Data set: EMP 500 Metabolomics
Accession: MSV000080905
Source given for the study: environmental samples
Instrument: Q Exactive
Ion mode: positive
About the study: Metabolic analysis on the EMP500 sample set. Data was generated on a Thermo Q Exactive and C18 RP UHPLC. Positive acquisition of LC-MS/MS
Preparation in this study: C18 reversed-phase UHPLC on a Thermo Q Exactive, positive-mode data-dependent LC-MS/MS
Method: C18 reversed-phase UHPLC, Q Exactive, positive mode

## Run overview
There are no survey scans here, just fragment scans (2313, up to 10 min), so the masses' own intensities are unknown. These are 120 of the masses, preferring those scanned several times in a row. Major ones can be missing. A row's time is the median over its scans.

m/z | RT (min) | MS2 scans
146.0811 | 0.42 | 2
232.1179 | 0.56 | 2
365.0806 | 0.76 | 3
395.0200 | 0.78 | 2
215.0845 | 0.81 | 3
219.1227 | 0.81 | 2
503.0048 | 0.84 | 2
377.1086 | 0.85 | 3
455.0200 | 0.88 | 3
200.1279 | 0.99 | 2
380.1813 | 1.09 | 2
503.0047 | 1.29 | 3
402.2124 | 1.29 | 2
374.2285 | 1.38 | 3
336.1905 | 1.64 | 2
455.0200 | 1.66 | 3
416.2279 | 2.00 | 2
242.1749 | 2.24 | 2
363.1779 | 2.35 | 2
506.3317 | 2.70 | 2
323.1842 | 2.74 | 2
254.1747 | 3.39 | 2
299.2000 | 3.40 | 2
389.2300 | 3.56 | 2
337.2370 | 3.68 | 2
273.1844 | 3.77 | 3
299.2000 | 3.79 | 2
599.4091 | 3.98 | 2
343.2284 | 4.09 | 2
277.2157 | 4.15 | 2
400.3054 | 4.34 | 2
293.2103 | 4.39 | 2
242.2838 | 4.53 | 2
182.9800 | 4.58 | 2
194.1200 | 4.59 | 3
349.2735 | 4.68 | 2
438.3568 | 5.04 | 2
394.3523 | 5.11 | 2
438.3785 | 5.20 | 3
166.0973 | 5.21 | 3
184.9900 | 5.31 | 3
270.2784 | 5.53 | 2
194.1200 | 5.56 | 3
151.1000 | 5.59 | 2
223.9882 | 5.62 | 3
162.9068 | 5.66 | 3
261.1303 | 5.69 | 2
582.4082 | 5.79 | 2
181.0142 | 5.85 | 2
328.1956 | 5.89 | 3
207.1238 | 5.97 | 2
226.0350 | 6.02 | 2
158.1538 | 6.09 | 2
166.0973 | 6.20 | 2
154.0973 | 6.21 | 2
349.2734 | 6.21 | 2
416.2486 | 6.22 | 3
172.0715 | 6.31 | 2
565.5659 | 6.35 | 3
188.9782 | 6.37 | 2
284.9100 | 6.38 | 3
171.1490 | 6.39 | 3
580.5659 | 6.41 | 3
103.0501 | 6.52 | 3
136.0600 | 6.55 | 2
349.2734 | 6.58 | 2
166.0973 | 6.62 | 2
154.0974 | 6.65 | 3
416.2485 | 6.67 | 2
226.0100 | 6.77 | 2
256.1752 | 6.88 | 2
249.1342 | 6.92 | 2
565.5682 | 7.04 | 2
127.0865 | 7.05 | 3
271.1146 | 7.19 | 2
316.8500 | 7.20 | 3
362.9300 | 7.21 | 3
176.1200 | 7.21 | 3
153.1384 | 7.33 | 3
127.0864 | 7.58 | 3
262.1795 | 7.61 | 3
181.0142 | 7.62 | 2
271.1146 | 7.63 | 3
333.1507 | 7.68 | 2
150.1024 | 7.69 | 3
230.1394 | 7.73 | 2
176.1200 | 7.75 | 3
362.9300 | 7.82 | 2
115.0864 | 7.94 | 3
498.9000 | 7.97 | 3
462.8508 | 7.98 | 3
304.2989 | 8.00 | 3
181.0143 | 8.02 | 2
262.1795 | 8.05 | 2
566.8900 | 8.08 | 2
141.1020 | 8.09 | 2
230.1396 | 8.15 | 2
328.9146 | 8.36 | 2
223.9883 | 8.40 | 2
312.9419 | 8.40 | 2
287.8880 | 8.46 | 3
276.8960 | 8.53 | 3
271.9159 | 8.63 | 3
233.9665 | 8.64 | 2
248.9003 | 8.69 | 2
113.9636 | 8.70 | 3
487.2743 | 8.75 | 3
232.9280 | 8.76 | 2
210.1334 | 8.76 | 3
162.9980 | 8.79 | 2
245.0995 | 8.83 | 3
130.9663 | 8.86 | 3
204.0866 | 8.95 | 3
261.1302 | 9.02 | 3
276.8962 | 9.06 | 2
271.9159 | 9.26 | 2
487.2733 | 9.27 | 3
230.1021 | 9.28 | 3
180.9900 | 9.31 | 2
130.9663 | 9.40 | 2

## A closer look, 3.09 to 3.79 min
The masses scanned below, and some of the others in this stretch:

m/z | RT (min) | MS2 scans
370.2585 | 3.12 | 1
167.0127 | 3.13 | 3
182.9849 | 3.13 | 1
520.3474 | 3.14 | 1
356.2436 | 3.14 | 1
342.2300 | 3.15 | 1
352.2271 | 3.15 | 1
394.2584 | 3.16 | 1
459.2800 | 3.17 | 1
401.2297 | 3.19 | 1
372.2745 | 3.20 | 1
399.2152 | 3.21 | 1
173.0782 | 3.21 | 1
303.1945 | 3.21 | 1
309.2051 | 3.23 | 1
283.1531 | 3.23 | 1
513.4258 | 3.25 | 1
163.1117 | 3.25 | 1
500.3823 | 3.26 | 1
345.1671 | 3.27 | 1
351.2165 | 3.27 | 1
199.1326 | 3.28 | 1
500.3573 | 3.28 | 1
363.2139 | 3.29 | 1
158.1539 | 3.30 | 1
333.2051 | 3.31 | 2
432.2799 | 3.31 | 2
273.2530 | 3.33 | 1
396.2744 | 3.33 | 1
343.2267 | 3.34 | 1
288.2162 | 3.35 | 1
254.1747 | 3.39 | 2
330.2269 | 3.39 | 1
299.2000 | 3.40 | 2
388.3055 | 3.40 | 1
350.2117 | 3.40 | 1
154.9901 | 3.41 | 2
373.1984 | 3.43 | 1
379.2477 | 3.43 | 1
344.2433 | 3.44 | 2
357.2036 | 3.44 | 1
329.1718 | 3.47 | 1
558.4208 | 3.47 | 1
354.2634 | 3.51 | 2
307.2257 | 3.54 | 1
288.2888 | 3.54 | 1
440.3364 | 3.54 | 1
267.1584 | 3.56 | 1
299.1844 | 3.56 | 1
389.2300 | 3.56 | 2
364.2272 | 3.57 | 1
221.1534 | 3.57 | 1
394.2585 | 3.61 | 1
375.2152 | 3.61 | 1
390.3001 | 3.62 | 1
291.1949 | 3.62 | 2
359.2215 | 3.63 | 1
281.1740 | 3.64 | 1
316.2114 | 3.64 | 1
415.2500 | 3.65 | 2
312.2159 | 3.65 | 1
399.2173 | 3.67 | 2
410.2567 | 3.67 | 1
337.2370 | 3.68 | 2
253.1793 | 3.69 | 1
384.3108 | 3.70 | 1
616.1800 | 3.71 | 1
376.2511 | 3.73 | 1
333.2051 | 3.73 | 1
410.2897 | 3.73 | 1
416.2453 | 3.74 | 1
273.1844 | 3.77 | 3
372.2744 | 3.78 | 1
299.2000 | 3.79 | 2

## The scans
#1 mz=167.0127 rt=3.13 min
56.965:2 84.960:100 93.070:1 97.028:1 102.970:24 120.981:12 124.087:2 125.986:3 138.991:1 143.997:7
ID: Reads as inorganic or metal-containing ion. Estimated probability 0.80.

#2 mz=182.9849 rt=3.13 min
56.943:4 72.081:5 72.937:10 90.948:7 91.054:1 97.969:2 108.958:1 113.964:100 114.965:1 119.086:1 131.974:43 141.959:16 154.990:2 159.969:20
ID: Reads as inorganic or metal-containing ion. Estimated probability 0.80.

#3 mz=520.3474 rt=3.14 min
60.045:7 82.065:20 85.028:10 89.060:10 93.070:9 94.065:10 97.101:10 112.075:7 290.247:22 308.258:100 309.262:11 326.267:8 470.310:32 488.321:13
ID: Ion C26H50NO9+, likely [M+H]+ of C26H49NO9; structure open. Estimated probability 0.75.
Assigned peaks: 60.045 = C2H6NO+; 82.065 = C5H8N+; 85.028 = C4H5O2+; 89.060 = C4H9O2+; 93.070 = C7H9+; 94.065 = C6H8N+; 97.101 = C7H13+; 112.075 = C6H10NO+; 308.258 = C19H34NO2+; 470.310 = C25H44NO7+; 488.321 = C25H46NO8+ (CH4O lost)

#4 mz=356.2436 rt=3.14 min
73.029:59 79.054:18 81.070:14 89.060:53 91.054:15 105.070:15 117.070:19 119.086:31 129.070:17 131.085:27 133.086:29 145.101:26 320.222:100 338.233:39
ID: Best ion formula, uncertain: C19H34NO5+. A better scan would help confirm this. Estimated probability 0.88.
Assigned peaks: 73.029 = C3H5O2+; 79.054 = C6H7+; 81.070 = C6H9+; 91.054 = C7H7+; 105.070 = C8H9+; 117.070 = C9H9+; 119.086 = C9H11+; 129.070 = C10H9+; 131.085 = C10H11+; 145.101 = C11H13+; 320.222 = C19H30NO3+ (2 H2O lost); 338.233 = C19H32NO4+ (H2O lost)

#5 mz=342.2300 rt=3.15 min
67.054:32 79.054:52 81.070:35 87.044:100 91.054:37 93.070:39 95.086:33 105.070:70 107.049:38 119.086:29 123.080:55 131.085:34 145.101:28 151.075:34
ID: Tentative formulas, best first: C17H33N3O2P+ 0.10. Low-mass fragments fit 131.085 C10H11+, 123.080 C8H11O+, 119.086 C9H11+, 107.049 C7H7O+, 105.070 C8H9+, 95.086 C7H11+, 93.070 C7H9+, 91.054 C7H7+, 87.044 C4H7O2+, 81.070 C6H9+, 79.054 C6H7+, 67.054 C5H7+. Often a marker: 91.054 (benzyl or tropylium); isomers are possible.

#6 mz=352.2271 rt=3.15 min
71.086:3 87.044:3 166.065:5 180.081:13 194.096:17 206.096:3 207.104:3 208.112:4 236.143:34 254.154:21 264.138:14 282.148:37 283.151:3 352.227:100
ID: Best ion formula, uncertain: C23H30NO2+. Estimated probability 0.57.
Assigned peaks: 71.086 = C5H11+; 87.044 = C4H7O2+; 166.065 = C12H8N+; 180.081 = C13H10N+; 194.096 = C14H12N+; 206.096 = C15H12N+; 208.112 = C15H14N+; 236.143 = C17H18N+; 254.154 = C17H20NO+ (C6H10O lost); 264.138 = C18H18NO+ (C5H12O lost); 282.148 = C18H20NO2+ (C5H10 lost); 352.227 = precursor

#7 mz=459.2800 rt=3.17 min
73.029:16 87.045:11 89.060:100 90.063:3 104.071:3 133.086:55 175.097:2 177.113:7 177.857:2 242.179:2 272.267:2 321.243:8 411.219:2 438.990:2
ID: [M+H]+ of C20H42O11; best candidate, uncertain: decaethylene glycol, OCCOCCOCCOCCOCCOCCOCCOCCOCCOCCO. Estimated probability 0.66. Class: Organooxygen compounds.
Assigned peaks: 73.029 = C3H5O2+; 87.045 = C4H7O2+; 89.060 = C4H9O2+; 133.086 = C6H13O3+; 177.113 = C8H17O4+
Candidates for C20H42O11 [M+H]+, with the chance of each: decaethylene glycol, OCCOCCOCCOCCOCCOCCOCCOCCOCCOCCO, p=66%; not listed, p=34%

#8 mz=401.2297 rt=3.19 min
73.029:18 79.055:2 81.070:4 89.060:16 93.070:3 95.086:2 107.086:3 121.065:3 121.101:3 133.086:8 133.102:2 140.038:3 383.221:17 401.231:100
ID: Best ion formula, uncertain: C22H34NaO5+. Estimated probability 0.72.
Assigned peaks: 73.029 = C3H5O2+; 79.055 = C6H7+; 81.070 = C6H9+; 93.070 = C7H9+; 95.086 = C7H11+; 107.086 = C8H11+; 121.065 = C8H9O+; 121.101 = C9H13+; 133.102 = C10H13+; 383.221 = C22H32NaO4+ (H2O lost); 401.231 = precursor

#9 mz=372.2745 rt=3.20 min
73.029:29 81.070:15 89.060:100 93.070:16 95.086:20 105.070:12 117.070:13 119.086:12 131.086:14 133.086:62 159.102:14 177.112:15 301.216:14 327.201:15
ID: Ion C20H38NO5+, likely [M+NH4]+ of C20H34O5; structure open. Estimated probability 0.83.
Assigned peaks: 73.029 = C3H5O2+; 81.070 = C6H9+; 93.070 = C7H9+; 95.086 = C7H11+; 105.070 = C8H9+; 117.070 = C9H9+; 119.086 = C9H11+; 131.086 = C10H11+; 159.102 = C8H15O3+; 301.216 = C20H29O2+

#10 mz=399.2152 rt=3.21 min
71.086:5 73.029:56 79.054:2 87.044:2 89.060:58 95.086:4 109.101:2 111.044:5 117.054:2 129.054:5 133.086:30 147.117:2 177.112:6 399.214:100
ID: Best ion formula, uncertain: C22H32NaO5+. This ion alone may not settle the call. Estimated probability 0.89.
Assigned peaks: 71.086 = C5H11+; 73.029 = C3H5O2+; 95.086 = C7H11+; 111.044 = C6H7O2+; 129.054 = C6H9O3+; 399.214 = precursor

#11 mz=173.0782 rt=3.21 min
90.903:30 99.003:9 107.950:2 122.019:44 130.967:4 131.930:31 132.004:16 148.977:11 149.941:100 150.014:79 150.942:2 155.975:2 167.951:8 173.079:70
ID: Best ion formula, uncertain: C6H14NaO4+. A better scan would help confirm this. Some main peaks are unassigned, so the spectrum may be mixed.

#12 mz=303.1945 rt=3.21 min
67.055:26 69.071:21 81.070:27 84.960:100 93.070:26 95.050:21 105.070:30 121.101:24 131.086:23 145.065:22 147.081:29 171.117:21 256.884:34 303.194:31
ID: Best ion formula, uncertain: C19H27O3+. Estimated probability 0.88.
Assigned peaks: 67.055 = C5H7+; 69.071 = C5H9+; 81.070 = C6H9+; 93.070 = C7H9+; 95.050 = C6H7O+; 105.070 = C8H9+; 121.101 = C9H13+; 131.086 = C10H11+; 145.065 = C10H9O+; 147.081 = C10H11O+; 171.117 = C13H15+; 303.194 = precursor

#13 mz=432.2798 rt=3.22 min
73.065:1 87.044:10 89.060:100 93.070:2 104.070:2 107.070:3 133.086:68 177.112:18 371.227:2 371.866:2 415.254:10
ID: [M+NH4]+ of C18H38O10, probably Nonaethylene glycol, OCCOCCOCCOCCOCCOCCOCCOCCOCCO. Estimated probability 0.88. Class: Organooxygen compounds.
Assigned peaks: 87.044 = C4H7O2+; 89.060 = C4H9O2+; 133.086 = C6H13O3+; 177.112 = C8H17O4+; 415.254 = C18H39O10+ (NH3 lost)
Candidates for C18H38O10 [M+NH4]+, with the chance of each: Nonaethylene glycol, OCCOCCOCCOCCOCCOCCOCCOCCOCCO, p=88%; not listed, p=12%

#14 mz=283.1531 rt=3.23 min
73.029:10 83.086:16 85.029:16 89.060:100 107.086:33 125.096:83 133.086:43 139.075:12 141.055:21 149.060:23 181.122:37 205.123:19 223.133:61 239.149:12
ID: Best ion formula, uncertain: C15H23O5+. Estimated probability 0.68.
Assigned peaks: 73.029 = C3H5O2+; 83.086 = C6H11+; 85.029 = C4H5O2+; 89.060 = C4H9O2+; 107.086 = C8H11+; 125.096 = C8H13O+; 133.086 = C6H13O3+; 139.075 = C8H11O2+; 141.055 = C7H9O3+; 149.060 = C9H9O2+; 181.122 = C11H17O2+; 205.123 = C13H17O2+ (C2H6O3 lost); 223.133 = C13H19O3+ (C2H4O2 lost)

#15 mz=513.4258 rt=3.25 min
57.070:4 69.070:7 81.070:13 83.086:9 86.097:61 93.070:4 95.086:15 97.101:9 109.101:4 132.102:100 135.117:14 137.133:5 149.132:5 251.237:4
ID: Ion C29H57N2O5+, likely [M+H]+ of C29H56N2O5; structure open. Estimated probability 0.82. Class: Carboxylic acids and derivatives.
Assigned peaks: 57.070 = C4H9+; 69.070 = C5H9+; 81.070 = C6H9+; 83.086 = C6H11+; 86.097 = C5H12N+; 93.070 = C7H9+; 95.086 = C7H11+; 97.101 = C7H13+; 132.102 = C6H14NO2+; 135.117 = C10H15+; 137.133 = C10H17+; 149.132 = C11H17+; 251.237 = C17H31O+

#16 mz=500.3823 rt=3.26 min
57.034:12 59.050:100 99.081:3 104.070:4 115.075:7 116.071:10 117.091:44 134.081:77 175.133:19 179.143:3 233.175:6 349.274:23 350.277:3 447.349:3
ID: Tentative formulas, best first: C30H50N3O3+ 0.48. Low-mass fragments fit 134.081 C5H12NO3+, 117.091 C6H13O2+, 116.071 C5H10NO2+, 115.075 C6H11O2+, 59.050 C3H7O+, 57.034 C3H5O+.

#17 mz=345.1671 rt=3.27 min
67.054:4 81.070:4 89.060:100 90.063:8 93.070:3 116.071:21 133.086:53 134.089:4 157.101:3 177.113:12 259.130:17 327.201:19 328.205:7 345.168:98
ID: Best ion formula, uncertain: C18H26NaO5+. This ion alone may not settle the call. Estimated probability 0.89.
Assigned peaks: 67.054 = C5H7+; 259.130 = C14H20NaO3+ (C4H6O2 lost); 345.168 = precursor

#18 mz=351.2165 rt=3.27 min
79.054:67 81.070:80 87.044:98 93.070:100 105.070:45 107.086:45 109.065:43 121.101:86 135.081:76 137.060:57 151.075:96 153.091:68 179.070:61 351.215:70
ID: The ion is C20H31O5+. Estimated probability 1.00.
Assigned peaks: 79.054 = C6H7+; 81.070 = C6H9+; 87.044 = C4H7O2+; 93.070 = C7H9+; 105.070 = C8H9+; 107.086 = C8H11+; 109.065 = C7H9O+; 121.101 = C9H13+; 135.081 = C9H11O+; 137.060 = C8H9O2+; 151.075 = C9H11O2+; 153.091 = C9H13O2+; 179.070 = C10H11O3+; 351.215 = precursor

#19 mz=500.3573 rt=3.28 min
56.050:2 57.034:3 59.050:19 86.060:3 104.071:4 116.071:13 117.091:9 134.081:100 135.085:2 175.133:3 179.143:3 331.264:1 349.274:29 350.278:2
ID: Best ion formula, uncertain: C27H50NO7+. Estimated probability 0.66.
Assigned peaks: 59.050 = C3H7O+; 104.071 = C4H10NO2+; 116.071 = C5H10NO2+; 117.091 = C6H13O2+; 134.081 = C5H12NO3+; 349.274 = C22H37O3+

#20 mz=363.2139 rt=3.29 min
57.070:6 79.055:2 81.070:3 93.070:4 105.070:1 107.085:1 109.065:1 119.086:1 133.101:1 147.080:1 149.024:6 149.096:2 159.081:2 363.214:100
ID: Tentative formulas, best first: C19H32NaO5+ 0.09. Low-mass fragments fit 149.096 C10H13O+, 133.101 C10H13+, 119.086 C9H11+, 109.065 C7H9O+, 107.085 C8H11+, 105.070 C8H9+, 93.070 C7H9+, 81.070 C6H9+, 79.055 C6H7+, 57.070 C4H9+.

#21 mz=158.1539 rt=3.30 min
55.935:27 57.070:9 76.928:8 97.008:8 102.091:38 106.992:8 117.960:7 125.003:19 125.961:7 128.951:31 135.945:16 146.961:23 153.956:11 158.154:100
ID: Ion C9H20NO+, likely [M+H]+ of C9H19NO; structure open.

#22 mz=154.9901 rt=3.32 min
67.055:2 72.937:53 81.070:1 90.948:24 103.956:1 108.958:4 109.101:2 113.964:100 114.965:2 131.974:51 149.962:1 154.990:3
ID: Reads as inorganic or metal-containing ion. Estimated probability 0.80.

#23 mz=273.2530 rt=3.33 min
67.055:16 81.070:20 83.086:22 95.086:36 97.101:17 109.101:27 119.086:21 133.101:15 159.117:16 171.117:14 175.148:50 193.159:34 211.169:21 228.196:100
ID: Tentative formulas, best first: C15H33N2O2+ 0.14. Precursor loses C2H7N to 228.196. Low-mass fragments fit 97.101 C7H13+, 83.086 C6H11+, 67.055 C5H7+.

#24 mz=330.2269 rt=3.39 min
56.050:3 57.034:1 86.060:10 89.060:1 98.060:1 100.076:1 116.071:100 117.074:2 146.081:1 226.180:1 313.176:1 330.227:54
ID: Best ion formula, uncertain: C17H32NO5+. Estimated probability 0.86.
Assigned peaks: 86.060 = C4H8NO+; 116.071 = C5H10NO2+; 330.227 = precursor

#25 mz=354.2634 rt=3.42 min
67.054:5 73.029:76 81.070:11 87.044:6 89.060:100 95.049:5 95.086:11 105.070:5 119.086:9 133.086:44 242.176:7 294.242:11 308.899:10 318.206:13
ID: Ion C20H36NO4+, likely [M+NH4]+ of C20H32O4; structure open. Estimated probability 0.73.
Assigned peaks: 67.054 = C5H7+; 73.029 = C3H5O2+; 81.070 = C6H9+; 87.044 = C4H7O2+; 95.049 = C6H7O+; 95.086 = C7H11+; 105.070 = C8H9+; 119.086 = C9H11+; 242.176 = C13H24NO3+; 294.242 = C18H32NO2+ (C2H4O2 lost)

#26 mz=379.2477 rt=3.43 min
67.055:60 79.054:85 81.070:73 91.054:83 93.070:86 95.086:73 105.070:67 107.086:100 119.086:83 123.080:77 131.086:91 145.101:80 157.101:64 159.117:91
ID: The ion is C22H35O5+. This ion alone may not settle the call. Estimated probability 0.97.
Assigned peaks: 67.055 = C5H7+; 79.054 = C6H7+; 81.070 = C6H9+; 91.054 = C7H7+; 93.070 = C7H9+; 95.086 = C7H11+; 105.070 = C8H9+; 107.086 = C8H11+; 119.086 = C9H11+; 123.080 = C8H11O+; 131.086 = C10H11+; 145.101 = C11H13+; 157.101 = C12H13+; 159.117 = C12H15+

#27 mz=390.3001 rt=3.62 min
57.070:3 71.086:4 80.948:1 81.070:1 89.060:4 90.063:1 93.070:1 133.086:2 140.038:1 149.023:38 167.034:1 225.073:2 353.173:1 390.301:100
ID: Best ion formula, uncertain: C24H40NO3+. Estimated probability 0.52. Class: Benzene and substituted derivatives.
Assigned peaks: 57.070 = C4H9+; 71.086 = C5H11+; 149.023 = C8H5O3+; 390.301 = precursor

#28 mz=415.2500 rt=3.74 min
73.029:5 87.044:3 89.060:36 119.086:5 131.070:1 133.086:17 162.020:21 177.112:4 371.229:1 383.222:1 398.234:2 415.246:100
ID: Low-mass fragments fit 133.086 C6H13O3+, 119.086 C9H11+, 89.060 C4H9O2+, 87.044 C4H7O2+, 73.029 C3H5O2+. Often a marker: 133.086 (polyethylene glycol unit), 89.060 (polyethylene glycol unit); isomers are possible.

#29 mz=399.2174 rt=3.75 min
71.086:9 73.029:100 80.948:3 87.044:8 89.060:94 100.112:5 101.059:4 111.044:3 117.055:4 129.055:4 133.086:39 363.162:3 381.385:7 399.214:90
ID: Tentative formulas, best first: C24H31O5+ 0.14. Low-mass fragments fit 133.086 C6H13O3+, 89.060 C4H9O2+, 87.044 C4H7O2+, 73.029 C3H5O2+, 71.086 C5H11+. Often a marker: 133.086 (polyethylene glycol unit), 89.060 (polyethylene glycol unit); isomers are possible.

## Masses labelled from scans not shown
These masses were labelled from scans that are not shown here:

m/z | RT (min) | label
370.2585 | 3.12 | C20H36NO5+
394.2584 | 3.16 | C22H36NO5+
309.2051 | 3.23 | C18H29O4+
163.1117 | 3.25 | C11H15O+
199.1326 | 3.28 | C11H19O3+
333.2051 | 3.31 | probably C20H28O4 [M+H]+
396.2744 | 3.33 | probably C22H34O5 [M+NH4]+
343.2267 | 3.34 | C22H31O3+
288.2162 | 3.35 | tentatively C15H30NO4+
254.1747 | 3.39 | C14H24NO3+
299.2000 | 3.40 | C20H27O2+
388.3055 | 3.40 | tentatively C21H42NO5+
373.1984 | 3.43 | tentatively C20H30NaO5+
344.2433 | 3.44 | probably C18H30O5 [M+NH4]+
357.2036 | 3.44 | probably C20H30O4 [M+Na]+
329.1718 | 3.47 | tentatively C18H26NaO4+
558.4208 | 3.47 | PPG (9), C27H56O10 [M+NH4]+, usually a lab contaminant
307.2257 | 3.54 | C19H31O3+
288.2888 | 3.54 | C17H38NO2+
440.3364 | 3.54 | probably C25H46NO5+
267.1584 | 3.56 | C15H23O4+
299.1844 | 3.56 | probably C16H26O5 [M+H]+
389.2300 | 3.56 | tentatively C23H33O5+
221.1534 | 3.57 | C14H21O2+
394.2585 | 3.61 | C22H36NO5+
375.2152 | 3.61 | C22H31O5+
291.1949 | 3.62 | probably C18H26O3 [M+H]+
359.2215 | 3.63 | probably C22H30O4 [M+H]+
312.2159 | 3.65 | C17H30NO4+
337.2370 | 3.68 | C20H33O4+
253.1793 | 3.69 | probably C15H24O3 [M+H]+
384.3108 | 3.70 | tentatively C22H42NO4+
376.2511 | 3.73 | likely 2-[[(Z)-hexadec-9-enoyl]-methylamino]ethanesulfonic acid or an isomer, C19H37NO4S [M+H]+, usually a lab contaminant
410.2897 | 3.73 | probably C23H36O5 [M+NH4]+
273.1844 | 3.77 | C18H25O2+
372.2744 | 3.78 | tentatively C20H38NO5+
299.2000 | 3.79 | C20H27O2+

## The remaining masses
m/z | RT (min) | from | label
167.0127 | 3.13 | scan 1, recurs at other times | probably an inorganic or metal-containing ion (perhaps background, or a peak's tail)
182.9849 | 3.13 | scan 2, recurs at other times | probably an inorganic or metal-containing ion (perhaps background, or a peak's tail)
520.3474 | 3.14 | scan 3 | probably C26H49NO9 [M+H]+
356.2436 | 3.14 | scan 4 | tentatively C19H34NO5+
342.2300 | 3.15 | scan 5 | no label
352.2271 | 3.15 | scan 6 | tentatively C23H30NO2+
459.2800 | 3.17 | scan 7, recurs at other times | tentatively decaethylene glycol, C20H42O11 [M+H]+, usually a lab contaminant (perhaps background, or a peak's tail)
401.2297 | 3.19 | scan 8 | tentatively C22H34NaO5+
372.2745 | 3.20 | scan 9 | probably C20H34O5 [M+NH4]+
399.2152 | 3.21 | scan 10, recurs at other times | tentatively C22H32NaO5+ (perhaps background, or a peak's tail)
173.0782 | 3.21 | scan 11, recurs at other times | tentatively C6H14NaO4+ (the spectrum may be mixed) (perhaps background, or a peak's tail)
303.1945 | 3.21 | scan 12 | tentatively C19H27O3+
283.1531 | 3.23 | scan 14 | tentatively C15H23O5+
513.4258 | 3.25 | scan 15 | probably C29H56N2O5 [M+H]+
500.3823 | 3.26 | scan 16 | no label
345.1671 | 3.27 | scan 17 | tentatively C18H26NaO5+
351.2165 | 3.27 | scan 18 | C20H31O5+
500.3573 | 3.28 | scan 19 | tentatively C27H50NO7+
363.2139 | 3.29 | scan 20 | no label
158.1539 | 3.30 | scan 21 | probably C9H19NO [M+H]+
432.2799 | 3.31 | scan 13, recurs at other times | likely Nonaethylene glycol, C18H38O10 [M+NH4]+, usually a lab contaminant (perhaps background, or a peak's tail)
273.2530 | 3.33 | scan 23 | no label
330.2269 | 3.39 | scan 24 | tentatively C17H32NO5+
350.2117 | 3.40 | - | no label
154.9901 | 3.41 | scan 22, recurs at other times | probably an inorganic or metal-containing ion (perhaps background, or a peak's tail)
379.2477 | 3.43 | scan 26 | probably C22H35O5+
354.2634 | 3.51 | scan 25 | probably C20H32O4 [M+NH4]+
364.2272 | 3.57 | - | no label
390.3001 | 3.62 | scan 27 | tentatively C24H40NO3+
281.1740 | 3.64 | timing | probably [M+H-H2O]+ of the molecule that gives 299.1844 (C16H26O5)
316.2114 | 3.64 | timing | probably [M+NH4]+ of the molecule that gives 299.1844 (C16H26O5)
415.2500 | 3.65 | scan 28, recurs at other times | no label (perhaps background, or a peak's tail)
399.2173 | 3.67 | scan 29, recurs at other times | no label (perhaps background, or a peak's tail)
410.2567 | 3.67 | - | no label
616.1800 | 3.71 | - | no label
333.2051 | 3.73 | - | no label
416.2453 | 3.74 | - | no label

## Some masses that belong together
- At 3.56 min, 3 masses probably come from one molecule, C16H26O5: 299.1844 [M+H]+, 316.2114 [M+NH4]+ and 281.1740 [M+H-H2O]+.